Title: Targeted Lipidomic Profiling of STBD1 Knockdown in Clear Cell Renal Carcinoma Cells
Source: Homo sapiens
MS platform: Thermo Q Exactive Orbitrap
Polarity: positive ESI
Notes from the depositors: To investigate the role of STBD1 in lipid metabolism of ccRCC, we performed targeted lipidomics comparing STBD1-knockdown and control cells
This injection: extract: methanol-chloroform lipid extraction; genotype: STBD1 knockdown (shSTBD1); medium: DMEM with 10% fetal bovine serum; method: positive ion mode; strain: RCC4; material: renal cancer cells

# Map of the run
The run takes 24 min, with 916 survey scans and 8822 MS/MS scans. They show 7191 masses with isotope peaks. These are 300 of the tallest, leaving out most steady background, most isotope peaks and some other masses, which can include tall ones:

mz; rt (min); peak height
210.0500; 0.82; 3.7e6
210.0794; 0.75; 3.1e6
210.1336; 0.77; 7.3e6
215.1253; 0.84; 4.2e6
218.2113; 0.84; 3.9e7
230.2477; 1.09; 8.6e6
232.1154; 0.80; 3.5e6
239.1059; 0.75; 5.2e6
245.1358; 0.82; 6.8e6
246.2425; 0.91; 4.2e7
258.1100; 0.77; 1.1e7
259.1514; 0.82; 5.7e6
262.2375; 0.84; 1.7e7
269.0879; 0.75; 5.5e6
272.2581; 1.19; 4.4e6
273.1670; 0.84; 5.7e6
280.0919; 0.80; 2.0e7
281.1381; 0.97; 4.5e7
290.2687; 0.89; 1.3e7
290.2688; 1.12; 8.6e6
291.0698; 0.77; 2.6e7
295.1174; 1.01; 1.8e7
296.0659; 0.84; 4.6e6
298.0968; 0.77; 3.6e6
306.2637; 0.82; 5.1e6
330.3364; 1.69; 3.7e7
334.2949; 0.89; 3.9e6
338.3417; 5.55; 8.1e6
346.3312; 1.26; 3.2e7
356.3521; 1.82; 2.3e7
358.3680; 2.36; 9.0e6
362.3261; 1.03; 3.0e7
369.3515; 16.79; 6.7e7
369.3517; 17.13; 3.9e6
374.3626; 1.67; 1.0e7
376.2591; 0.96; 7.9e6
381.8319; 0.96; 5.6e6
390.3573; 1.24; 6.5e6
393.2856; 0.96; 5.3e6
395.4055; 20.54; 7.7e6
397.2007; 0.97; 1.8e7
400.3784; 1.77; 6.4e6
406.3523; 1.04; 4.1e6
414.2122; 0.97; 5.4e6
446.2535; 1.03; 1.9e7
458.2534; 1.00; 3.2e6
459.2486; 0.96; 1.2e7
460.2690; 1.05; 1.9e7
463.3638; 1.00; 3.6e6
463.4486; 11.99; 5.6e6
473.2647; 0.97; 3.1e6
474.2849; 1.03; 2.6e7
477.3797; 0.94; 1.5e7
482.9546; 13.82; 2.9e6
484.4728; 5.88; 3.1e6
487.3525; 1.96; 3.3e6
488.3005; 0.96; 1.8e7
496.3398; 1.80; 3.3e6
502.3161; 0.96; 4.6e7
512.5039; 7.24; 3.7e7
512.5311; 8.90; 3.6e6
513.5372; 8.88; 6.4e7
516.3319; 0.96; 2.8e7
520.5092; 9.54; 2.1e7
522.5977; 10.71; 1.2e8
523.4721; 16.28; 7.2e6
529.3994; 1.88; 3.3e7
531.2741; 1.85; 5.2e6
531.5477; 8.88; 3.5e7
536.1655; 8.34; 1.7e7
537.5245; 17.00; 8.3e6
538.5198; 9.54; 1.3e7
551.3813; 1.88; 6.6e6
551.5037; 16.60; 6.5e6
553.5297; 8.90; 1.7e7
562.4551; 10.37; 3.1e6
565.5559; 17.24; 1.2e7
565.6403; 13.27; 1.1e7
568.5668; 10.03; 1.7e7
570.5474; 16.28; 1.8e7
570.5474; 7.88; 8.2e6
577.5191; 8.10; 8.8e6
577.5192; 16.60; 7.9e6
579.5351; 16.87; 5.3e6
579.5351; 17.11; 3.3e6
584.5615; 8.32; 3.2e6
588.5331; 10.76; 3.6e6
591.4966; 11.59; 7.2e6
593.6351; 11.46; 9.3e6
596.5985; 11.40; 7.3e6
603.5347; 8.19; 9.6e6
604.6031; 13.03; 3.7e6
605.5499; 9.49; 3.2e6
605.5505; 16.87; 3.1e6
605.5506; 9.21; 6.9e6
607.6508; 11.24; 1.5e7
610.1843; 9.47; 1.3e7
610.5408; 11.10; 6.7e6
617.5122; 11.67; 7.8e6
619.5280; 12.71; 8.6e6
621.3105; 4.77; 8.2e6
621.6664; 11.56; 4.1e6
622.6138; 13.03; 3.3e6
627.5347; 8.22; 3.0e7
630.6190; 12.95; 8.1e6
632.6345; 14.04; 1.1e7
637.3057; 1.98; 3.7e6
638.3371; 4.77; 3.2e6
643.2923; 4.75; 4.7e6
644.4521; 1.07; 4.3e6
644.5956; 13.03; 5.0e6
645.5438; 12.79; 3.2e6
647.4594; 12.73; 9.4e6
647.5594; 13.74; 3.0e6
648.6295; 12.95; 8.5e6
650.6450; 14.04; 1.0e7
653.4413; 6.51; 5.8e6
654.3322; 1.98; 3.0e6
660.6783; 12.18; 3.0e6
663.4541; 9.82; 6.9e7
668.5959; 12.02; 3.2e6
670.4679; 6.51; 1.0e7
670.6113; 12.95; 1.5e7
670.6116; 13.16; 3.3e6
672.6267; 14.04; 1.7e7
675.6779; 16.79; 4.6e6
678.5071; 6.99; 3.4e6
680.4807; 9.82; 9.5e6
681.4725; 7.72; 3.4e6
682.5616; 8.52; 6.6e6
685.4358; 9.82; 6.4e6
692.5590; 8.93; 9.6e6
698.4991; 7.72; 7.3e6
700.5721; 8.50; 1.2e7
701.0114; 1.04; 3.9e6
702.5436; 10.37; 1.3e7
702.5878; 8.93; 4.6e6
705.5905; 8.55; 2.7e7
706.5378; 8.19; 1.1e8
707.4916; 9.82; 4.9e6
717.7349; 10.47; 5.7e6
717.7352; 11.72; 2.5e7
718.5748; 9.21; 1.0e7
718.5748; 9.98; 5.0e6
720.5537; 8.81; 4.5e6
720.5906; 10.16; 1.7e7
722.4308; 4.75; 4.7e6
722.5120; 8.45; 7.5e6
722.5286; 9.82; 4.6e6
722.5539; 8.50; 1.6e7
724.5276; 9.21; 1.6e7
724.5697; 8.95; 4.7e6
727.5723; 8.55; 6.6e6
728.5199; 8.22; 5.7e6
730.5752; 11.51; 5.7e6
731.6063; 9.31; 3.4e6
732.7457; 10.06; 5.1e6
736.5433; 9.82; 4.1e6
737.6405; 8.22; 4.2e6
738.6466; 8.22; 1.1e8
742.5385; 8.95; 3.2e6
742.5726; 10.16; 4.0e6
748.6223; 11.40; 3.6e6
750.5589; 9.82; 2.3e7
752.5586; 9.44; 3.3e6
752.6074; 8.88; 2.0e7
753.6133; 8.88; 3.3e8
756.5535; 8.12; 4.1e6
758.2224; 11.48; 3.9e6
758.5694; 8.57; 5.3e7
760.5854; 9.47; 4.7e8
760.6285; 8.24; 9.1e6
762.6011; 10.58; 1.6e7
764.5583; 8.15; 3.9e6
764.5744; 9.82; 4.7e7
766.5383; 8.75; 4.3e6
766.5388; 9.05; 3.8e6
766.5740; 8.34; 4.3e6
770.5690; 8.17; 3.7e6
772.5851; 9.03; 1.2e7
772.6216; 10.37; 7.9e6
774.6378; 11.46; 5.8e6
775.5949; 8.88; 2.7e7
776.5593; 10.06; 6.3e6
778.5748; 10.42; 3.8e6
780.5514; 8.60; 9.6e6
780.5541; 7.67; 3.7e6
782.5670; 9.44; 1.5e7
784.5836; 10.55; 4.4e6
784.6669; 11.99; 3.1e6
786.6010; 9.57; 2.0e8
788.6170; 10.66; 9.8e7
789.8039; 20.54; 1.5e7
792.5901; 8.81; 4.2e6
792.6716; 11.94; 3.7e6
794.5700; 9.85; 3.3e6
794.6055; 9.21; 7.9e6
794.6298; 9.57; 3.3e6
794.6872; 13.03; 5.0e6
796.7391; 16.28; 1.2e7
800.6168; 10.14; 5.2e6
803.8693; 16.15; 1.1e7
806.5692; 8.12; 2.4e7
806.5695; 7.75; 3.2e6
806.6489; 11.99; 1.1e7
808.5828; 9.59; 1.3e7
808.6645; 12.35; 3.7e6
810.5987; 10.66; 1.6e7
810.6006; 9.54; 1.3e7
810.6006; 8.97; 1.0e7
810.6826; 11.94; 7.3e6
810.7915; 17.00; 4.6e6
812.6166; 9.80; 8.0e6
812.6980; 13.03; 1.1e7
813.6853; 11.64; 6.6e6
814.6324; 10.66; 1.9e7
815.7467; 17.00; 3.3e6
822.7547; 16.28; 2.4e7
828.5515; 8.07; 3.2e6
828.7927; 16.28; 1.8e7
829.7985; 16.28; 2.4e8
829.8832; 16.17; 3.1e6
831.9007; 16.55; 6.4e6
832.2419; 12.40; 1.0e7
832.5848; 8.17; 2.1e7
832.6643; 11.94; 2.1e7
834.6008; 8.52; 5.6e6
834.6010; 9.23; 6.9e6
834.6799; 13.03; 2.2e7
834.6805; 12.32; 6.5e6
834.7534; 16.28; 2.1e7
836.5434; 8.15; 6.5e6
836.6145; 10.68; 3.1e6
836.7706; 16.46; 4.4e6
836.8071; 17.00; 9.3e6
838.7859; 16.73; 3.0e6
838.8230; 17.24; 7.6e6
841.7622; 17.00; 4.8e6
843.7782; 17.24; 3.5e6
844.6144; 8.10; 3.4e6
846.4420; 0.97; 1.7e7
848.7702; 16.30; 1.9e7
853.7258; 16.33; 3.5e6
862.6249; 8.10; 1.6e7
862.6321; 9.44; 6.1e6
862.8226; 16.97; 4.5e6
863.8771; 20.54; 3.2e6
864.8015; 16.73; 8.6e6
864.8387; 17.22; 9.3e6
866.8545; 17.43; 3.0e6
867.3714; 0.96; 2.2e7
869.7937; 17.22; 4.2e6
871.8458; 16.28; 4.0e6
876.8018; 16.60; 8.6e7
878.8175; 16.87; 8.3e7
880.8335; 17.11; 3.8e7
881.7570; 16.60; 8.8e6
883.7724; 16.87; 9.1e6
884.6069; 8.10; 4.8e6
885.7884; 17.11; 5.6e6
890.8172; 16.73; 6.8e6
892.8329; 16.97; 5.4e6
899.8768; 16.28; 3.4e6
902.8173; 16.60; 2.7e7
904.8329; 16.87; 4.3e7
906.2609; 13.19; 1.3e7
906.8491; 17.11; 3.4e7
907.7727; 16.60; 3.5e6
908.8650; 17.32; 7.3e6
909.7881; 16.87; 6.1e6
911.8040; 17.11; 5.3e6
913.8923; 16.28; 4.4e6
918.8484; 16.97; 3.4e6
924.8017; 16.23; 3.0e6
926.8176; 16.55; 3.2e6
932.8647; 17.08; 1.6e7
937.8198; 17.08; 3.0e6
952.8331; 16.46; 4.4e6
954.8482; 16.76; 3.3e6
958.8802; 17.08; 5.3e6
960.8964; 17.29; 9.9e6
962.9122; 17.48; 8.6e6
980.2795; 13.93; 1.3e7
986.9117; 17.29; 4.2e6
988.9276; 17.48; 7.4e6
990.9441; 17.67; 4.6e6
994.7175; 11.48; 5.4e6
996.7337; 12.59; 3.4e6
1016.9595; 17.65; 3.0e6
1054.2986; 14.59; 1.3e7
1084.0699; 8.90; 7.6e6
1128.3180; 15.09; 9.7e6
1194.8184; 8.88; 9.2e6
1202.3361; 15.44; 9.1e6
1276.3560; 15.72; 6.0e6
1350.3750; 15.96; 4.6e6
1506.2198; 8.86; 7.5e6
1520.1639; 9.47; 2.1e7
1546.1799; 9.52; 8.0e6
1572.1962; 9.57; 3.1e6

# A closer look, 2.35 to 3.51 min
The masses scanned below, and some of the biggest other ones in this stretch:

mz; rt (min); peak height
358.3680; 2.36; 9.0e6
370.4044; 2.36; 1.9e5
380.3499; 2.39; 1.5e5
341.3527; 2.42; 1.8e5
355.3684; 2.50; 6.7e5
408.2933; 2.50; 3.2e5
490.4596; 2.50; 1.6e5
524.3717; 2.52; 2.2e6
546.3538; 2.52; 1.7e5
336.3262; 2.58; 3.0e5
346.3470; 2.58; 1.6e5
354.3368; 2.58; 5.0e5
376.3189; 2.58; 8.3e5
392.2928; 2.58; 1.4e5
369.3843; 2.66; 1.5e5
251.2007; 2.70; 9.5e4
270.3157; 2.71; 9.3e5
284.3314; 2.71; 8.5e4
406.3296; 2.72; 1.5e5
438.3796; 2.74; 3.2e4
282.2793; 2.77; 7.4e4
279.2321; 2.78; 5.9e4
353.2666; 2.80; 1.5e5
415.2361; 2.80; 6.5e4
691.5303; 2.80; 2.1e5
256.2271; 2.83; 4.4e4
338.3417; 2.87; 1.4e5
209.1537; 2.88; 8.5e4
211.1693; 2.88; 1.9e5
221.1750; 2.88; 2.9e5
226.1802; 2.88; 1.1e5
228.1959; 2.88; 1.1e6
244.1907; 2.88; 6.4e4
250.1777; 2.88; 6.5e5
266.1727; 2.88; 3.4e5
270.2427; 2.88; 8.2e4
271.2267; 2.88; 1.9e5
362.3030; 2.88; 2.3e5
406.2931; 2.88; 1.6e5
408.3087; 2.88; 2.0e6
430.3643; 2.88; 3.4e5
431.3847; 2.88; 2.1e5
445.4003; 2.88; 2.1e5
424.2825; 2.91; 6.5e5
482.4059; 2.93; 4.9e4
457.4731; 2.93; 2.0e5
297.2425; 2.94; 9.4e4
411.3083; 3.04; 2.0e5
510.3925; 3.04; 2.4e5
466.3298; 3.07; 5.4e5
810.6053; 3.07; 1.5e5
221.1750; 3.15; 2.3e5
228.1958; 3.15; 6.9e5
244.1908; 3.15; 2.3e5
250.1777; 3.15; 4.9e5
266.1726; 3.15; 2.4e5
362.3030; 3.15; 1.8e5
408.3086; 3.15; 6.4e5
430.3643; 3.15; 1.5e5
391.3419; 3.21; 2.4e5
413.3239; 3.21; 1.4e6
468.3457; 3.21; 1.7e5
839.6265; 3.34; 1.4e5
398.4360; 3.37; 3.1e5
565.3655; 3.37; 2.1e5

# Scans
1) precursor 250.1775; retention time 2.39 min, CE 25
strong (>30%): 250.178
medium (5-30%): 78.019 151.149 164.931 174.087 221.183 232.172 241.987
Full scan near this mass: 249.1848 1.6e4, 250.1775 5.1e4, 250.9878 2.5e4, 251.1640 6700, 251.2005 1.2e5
Tentative composition C13H25NNaO2+. Another ion of the same compound would help confirm this.

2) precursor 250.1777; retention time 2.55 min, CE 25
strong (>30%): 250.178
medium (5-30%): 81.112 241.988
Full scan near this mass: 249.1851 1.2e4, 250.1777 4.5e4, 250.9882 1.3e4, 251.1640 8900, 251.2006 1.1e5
Ion formula C13H25NNaO2+; adduct and structure open. Another ion of the same compound would help confirm this.

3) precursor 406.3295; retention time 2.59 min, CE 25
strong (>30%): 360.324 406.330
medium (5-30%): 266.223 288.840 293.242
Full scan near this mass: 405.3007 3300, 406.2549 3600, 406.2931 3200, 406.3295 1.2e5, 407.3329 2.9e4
Tentative composition C23H45NNaO3+.

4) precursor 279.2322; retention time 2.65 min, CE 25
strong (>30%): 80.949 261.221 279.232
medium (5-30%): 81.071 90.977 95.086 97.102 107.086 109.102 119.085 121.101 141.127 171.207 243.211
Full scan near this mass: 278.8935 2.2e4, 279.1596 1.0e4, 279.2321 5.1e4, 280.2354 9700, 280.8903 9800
Ion formula C18H31O2+; adduct and structure open. The spectrum may be mixed.

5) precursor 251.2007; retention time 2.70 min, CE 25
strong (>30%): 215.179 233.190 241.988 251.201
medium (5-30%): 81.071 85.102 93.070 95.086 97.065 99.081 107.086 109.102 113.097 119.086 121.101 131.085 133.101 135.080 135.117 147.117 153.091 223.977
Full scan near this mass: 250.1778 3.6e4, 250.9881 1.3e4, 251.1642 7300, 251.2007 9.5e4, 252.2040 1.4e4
Ion formula C16H27O2+; adduct and structure open.
Peak formulas, by exact mass: m/z 251.201 precursor | m/z 233.190 C16H25O+ (H2O lost) | m/z 153.091 C9H13O2+ (C7H14 lost) | m/z 147.117 C11H15+ | m/z 135.117 C10H15+ | m/z 133.101 C10H13+ | m/z 131.085 C10H11+ | m/z 121.101 C9H13+ | m/z 119.086 C9H11+ | m/z 113.097 C7H13O+ | m/z 109.102 C8H13+ | m/z 107.086 C8H11+ | m/z 99.081 C6H11O+ | m/z 97.065 C6H9O+ | m/z 95.086 C7H11+ | m/z 93.070 C7H9+ | m/z 85.102 C6H13+ | m/z 81.071 C6H9+

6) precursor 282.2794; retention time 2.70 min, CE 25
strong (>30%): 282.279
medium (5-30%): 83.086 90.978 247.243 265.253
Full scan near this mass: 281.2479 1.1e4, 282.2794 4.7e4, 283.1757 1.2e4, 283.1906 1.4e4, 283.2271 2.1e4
Ion formula C18H36NO+; adduct and structure open.
Peak formulas, by exact mass: m/z 282.279 precursor | m/z 247.243 C18H31+ (H2O + NH3 lost) | m/z 83.086 C6H11+

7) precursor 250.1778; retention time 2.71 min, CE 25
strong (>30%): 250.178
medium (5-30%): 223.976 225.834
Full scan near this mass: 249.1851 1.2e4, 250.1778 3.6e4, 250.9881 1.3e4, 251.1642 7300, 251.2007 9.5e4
Ion formula C13H25NNaO2+; adduct and structure open. Another ion of the same compound would help confirm this.

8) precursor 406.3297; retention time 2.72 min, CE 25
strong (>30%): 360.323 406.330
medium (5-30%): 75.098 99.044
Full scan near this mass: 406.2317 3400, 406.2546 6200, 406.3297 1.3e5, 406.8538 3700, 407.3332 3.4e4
Tentative composition C23H45NNaO3+. A better scan would help confirm this.

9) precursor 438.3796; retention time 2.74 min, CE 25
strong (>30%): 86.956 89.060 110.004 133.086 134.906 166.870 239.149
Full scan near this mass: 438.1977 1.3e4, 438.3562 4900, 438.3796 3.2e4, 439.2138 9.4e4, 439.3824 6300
Ion formula C23H52NO6+; adduct and structure open.

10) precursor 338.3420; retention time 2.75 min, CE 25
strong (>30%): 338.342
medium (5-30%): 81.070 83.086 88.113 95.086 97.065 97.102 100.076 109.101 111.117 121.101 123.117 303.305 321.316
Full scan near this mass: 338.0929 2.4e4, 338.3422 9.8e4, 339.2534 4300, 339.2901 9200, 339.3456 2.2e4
Probably FA 22:1 amide, C22H43NO, as [M+H]+.
Peak formulas, by exact mass: m/z 338.342 precursor | m/z 321.316 C22H41O+ (NH3 lost) | m/z 123.117 C9H15+ | m/z 121.101 C9H13+ | m/z 111.117 C8H15+ | m/z 109.101 C8H13+ | m/z 100.076 C5H10NO+ | m/z 97.102 C7H13+ | m/z 97.065 C6H9O+ | m/z 95.086 C7H11+ | m/z 88.113 C5H14N+ | m/z 83.086 C6H11+ | m/z 81.070 C6H9+

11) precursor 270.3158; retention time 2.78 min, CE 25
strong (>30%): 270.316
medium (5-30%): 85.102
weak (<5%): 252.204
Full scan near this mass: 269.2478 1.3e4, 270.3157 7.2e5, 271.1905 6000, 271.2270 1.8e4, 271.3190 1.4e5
Ion formula C18H40N+; adduct and structure open. Class: Organonitrogen compounds.
Chance of each structure for C18H39N [M+H]+: Octadecylamine, CCCCCCCCCCCCCCCCCCN: 14% | N,N-dimethylhexadecan-1-amine, CCCCCCCCCCCCCCCCN(C)C: 8% | none of these: 78%
Peak formulas, by exact mass: m/z 270.316 precursor | m/z 85.102 C6H13+

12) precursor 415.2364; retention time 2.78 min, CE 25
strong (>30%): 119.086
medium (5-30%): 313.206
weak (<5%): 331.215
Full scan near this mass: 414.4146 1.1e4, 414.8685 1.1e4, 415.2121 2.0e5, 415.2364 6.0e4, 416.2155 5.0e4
Low-mass fragments fit 119.086 C9H11+. Ranked ion formulas (unconfirmed): C20H36N2O5P+ 0.09. The spectrum may be mixed.

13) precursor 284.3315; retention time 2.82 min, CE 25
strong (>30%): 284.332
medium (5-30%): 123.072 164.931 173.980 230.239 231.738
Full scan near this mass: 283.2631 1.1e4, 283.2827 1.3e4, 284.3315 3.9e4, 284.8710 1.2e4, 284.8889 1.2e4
Tentative composition C19H42N+.

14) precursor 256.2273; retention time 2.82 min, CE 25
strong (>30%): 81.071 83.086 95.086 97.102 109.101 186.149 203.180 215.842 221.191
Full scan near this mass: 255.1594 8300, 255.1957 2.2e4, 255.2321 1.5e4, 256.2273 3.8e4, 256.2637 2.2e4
Ion formula C15H30NO2+; adduct and structure open.
Peak formulas, by exact mass: m/z 221.191 C15H25O+ (H2O + NH3 lost) | m/z 203.180 C15H23+ (2 H2O + NH3 lost) | m/z 186.149 C10H20NO2+ (C5H10 lost) | m/z 109.101 C8H13+ | m/z 97.102 C7H13+ | m/z 95.086 C7H11+ | m/z 83.086 C6H11+ | m/z 81.071 C6H9+

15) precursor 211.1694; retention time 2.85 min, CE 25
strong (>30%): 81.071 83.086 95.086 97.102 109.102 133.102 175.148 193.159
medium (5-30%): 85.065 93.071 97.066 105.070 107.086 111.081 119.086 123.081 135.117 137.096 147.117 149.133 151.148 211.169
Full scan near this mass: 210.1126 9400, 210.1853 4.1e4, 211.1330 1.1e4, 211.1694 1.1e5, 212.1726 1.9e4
Ion formula C13H23O2+; adduct and structure open.
Peak formulas, by exact mass: m/z 211.169 precursor | m/z 193.159 C13H21O+ (H2O lost) | m/z 175.148 C13H19+ (2 H2O lost) | m/z 151.148 C11H19+ (C2H4O2 lost) | m/z 149.133 C11H17+ (C2H6O2 lost) | m/z 147.117 C11H15+ | m/z 137.096 C9H13O+ (C4H10O lost) | m/z 135.117 C10H15+ (C3H8O2 lost) | m/z 133.102 C10H13+ | m/z 123.081 C8H11O+ (C5H12O lost) | m/z 111.081 C7H11O+ | m/z 109.102 C8H13+ | m/z 107.086 C8H11+ | m/z 105.070 C8H9+ | m/z 97.102 C7H13+ | m/z 97.066 C6H9O+ | m/z 95.086 C7H11+ | m/z 93.071 C7H9+ | m/z 85.065 C5H9O+ | m/z 83.086 C6H11+ | m/z 81.071 C6H9+

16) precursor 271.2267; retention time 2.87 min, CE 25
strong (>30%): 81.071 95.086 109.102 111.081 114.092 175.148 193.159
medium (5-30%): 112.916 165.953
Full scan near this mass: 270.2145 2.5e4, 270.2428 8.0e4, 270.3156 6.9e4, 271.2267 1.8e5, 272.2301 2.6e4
Ion formula C16H31O3+; adduct and structure open.
Peak formulas, by exact mass: m/z 175.148 C13H19+ | m/z 111.081 C7H11O+ | m/z 109.102 C8H13+ | m/z 95.086 C7H11+ | m/z 81.071 C6H9+

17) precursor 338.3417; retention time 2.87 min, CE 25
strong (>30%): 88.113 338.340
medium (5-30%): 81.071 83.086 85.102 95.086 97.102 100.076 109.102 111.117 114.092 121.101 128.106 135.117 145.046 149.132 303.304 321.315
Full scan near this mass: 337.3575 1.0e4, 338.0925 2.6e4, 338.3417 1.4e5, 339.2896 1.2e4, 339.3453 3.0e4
Low-mass fragments fit 114.092 C6H12NO+, 111.117 C8H15+, 109.102 C8H13+, 100.076 C5H10NO+, 97.102 C7H13+, 95.086 C7H11+, 88.113 C5H14N+, 85.102 C6H13+, 83.086 C6H11+, 81.071 C6H9+.

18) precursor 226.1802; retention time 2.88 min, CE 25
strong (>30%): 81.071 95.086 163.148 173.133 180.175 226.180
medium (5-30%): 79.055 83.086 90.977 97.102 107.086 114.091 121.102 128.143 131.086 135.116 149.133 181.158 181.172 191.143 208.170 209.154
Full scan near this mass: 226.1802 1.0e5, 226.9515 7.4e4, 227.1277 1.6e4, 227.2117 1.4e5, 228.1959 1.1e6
Ion formula C13H24NO2+; adduct and structure open.
Peak formulas, by exact mass: m/z 226.180 precursor | m/z 208.170 C13H22NO+ (H2O lost) | m/z 191.143 C13H19O+ (H2O + NH3 lost) | m/z 173.133 C13H17+ (2 H2O + NH3 lost) | m/z 163.148 C12H19+ (CH5NO2 lost) | m/z 149.133 C11H17+ (C2H7NO2 lost) | m/z 131.086 C10H11+ | m/z 128.143 C8H18N+ (C5H6O2 lost) | m/z 121.102 C9H13+ | m/z 114.091 C6H12NO+ | m/z 107.086 C8H11+ | m/z 97.102 C7H13+ | m/z 95.086 C7H11+ | m/z 83.086 C6H11+ | m/z 81.071 C6H9+ | m/z 79.055 C6H7+

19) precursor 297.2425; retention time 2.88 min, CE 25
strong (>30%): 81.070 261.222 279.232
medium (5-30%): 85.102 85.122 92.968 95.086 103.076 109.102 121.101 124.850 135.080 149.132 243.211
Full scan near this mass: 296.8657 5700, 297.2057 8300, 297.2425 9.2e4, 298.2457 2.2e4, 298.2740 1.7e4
Ion formula C18H33O3+; adduct and structure open.
Peak formulas, by exact mass: m/z 261.222 C18H29O+ (2 H2O lost) | m/z 243.211 C18H27+ (3 H2O lost) | m/z 149.132 C11H17+ | m/z 135.080 C9H11O+ | m/z 121.101 C9H13+ | m/z 109.102 C8H13+ | m/z 103.076 C5H11O2+ | m/z 95.086 C7H11+ | m/z 85.102 C6H13+ | m/z 81.070 C6H9+

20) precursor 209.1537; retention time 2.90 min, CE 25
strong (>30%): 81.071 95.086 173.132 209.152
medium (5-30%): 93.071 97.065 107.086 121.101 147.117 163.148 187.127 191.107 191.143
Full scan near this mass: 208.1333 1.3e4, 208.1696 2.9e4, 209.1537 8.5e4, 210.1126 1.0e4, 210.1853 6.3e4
Neutral losses: H2O to 191.143, 2 H2O to 173.132. Ranked ion formulas (unconfirmed): C13H21O2+ 0.90. Assuming C13H21O2+: fragment formulas: 191.143 C13H19O+, 173.132 C13H17+, 147.117 C11H15+, 121.101 C9H13+, 107.086 C8H11+, 97.065 C6H9O+, 95.086 C7H11+, 93.071 C7H9+, 81.071 C6H9+.

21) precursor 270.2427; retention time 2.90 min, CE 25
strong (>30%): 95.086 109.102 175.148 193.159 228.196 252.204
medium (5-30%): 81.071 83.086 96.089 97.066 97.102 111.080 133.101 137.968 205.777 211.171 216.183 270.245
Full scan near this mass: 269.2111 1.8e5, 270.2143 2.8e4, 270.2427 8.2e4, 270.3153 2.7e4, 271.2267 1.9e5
Ion formula C16H32NO2+; adduct and structure open.
Peak formulas, by exact mass: m/z 270.245 precursor | m/z 228.196 C13H26NO2+ (C3H6 lost) | m/z 211.171 C13H23O2+ (C3H9N lost) | m/z 193.159 C13H21O+ | m/z 175.148 C13H19+ | m/z 133.101 C10H13+ | m/z 111.080 C7H11O+ | m/z 109.102 C8H13+ | m/z 97.102 C7H13+ | m/z 97.066 C6H9O+ | m/z 95.086 C7H11+ | m/z 83.086 C6H11+ | m/z 81.071 C6H9+

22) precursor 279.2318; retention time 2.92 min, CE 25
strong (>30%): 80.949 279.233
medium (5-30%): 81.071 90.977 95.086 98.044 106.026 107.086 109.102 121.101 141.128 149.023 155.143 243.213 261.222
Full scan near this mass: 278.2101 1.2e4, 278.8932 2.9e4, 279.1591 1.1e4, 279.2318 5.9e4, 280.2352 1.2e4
Ion formula C18H31O2+; adduct and structure open.

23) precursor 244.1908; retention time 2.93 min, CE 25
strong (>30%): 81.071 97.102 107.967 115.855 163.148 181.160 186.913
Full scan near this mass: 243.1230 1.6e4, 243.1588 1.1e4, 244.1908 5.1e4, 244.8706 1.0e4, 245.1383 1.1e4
Tentative composition C13H26NO3+.
Peak formulas, by exact mass: m/z 181.160 C12H21O+ (CH5NO2 lost) | m/z 163.148 C12H19+ | m/z 97.102 C7H13+ | m/z 81.071 C6H9+

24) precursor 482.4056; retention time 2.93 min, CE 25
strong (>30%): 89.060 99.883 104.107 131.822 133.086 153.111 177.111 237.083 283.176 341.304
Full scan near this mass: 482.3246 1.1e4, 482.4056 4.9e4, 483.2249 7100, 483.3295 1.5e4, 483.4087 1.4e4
Ion formula C25H56NO7+; adduct and structure open. Class: Organooxygen compounds. A better scan would help confirm this.
Peak formulas, by exact mass: m/z 283.176 C12H27O7+

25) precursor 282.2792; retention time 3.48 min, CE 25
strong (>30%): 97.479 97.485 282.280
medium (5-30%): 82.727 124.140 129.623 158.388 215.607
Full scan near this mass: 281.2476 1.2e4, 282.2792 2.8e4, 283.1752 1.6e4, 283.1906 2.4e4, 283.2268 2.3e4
Tentative composition C18H36NO+. A better scan would help confirm this. Some main peaks are unassigned, so the spectrum may be mixed.

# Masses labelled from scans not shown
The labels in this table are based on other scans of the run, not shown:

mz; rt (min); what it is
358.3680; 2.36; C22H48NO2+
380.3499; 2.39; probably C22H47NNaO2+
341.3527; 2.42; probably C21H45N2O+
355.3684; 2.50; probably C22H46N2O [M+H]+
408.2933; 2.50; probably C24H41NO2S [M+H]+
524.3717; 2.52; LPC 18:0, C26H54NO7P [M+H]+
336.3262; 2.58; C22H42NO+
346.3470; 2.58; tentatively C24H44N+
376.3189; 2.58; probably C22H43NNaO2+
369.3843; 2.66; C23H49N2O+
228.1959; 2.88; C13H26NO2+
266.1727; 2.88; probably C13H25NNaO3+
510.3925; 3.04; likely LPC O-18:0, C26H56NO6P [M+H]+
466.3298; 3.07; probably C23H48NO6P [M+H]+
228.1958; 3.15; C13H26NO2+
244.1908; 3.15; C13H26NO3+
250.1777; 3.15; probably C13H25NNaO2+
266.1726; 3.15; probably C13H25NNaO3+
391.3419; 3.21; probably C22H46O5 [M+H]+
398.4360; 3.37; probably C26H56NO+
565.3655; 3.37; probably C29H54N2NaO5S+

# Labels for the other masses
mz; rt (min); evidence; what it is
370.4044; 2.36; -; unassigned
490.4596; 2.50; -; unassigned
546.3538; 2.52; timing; probably [M+Na]+ of the molecule that gives 524.3717 (LPC 18:0)
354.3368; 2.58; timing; probably [M+H]+ of the molecule that gives 376.3189 (C22H43NO2)
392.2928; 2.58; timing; probably [M+K]+ of the molecule that gives 376.3189 (C22H43NO2)
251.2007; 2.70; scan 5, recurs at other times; C16H27O2+ (perhaps background, or a peak's tail)
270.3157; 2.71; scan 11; C18H40N+
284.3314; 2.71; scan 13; tentatively C19H42N+
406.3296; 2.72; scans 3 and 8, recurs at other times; tentatively C23H45NNaO3+ (perhaps background, or a peak's tail)
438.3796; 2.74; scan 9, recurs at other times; probably C23H52NO6+ (perhaps background, or a peak's tail)
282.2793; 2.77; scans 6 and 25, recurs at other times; C18H36NO+ (perhaps background, or a peak's tail)
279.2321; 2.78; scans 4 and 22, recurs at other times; probably C18H31O2+ (the spectrum may be mixed) (perhaps background, or a peak's tail)
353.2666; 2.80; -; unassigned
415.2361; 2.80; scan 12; unassigned
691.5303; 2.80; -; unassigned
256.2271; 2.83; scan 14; C15H30NO2+
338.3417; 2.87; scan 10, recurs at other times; likely FA 22:1 amide, C22H43NO [M+H]+, usually a lab contaminant (perhaps background, or a peak's tail)
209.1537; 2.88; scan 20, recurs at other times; unassigned (perhaps background, or a peak's tail)
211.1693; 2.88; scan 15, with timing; probably [M+H-NH3]+ of the molecule that gives 228.1959 (C13H25NO2)
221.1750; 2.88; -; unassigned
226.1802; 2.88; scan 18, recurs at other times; C13H24NO2+ (perhaps background, or a peak's tail)
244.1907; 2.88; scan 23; tentatively C13H26NO3+
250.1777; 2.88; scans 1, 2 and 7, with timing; probably [M+Na]+ of the molecule that gives 228.1959 (C13H25NO2)
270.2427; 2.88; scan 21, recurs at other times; C16H32NO2+ (perhaps background, or a peak's tail)
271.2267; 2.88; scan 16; C16H31O3+
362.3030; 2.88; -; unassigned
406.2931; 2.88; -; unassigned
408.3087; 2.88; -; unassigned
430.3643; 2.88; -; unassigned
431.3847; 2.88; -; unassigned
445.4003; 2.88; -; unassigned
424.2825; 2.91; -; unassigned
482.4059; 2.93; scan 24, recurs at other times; probably C25H56NO7+ (perhaps background, or a peak's tail)
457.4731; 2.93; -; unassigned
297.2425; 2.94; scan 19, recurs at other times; C18H33O3+ (perhaps background, or a peak's tail)
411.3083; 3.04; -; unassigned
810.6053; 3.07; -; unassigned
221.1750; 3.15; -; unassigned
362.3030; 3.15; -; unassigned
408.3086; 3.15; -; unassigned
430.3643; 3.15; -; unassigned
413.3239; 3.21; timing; probably [M+Na]+ of the molecule that gives 391.3419 (C22H46O5)
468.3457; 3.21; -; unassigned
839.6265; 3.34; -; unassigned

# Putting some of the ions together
- At 2.52 min, 2 masses probably come from one molecule, LPC 18:0 (C26H54NO7P): 524.3717 [M+H]+ and 546.3538 [M+Na]+.
- At 2.58 min, 3 masses probably come from one molecule, C22H43NO2: 376.3189 [M+Na]+, 354.3368 [M+H]+ and 392.2928 [M+K]+.
- At 2.88 min, 3 masses probably come from one molecule, C13H25NO2: 228.1959 [M+H]+, 250.1777 [M+Na]+ and 211.1693 [M+H-NH3]+.
- At 3.21 min, 2 masses probably come from one molecule, C22H46O5: 391.3419 [M+H]+ and 413.3239 [M+Na]+.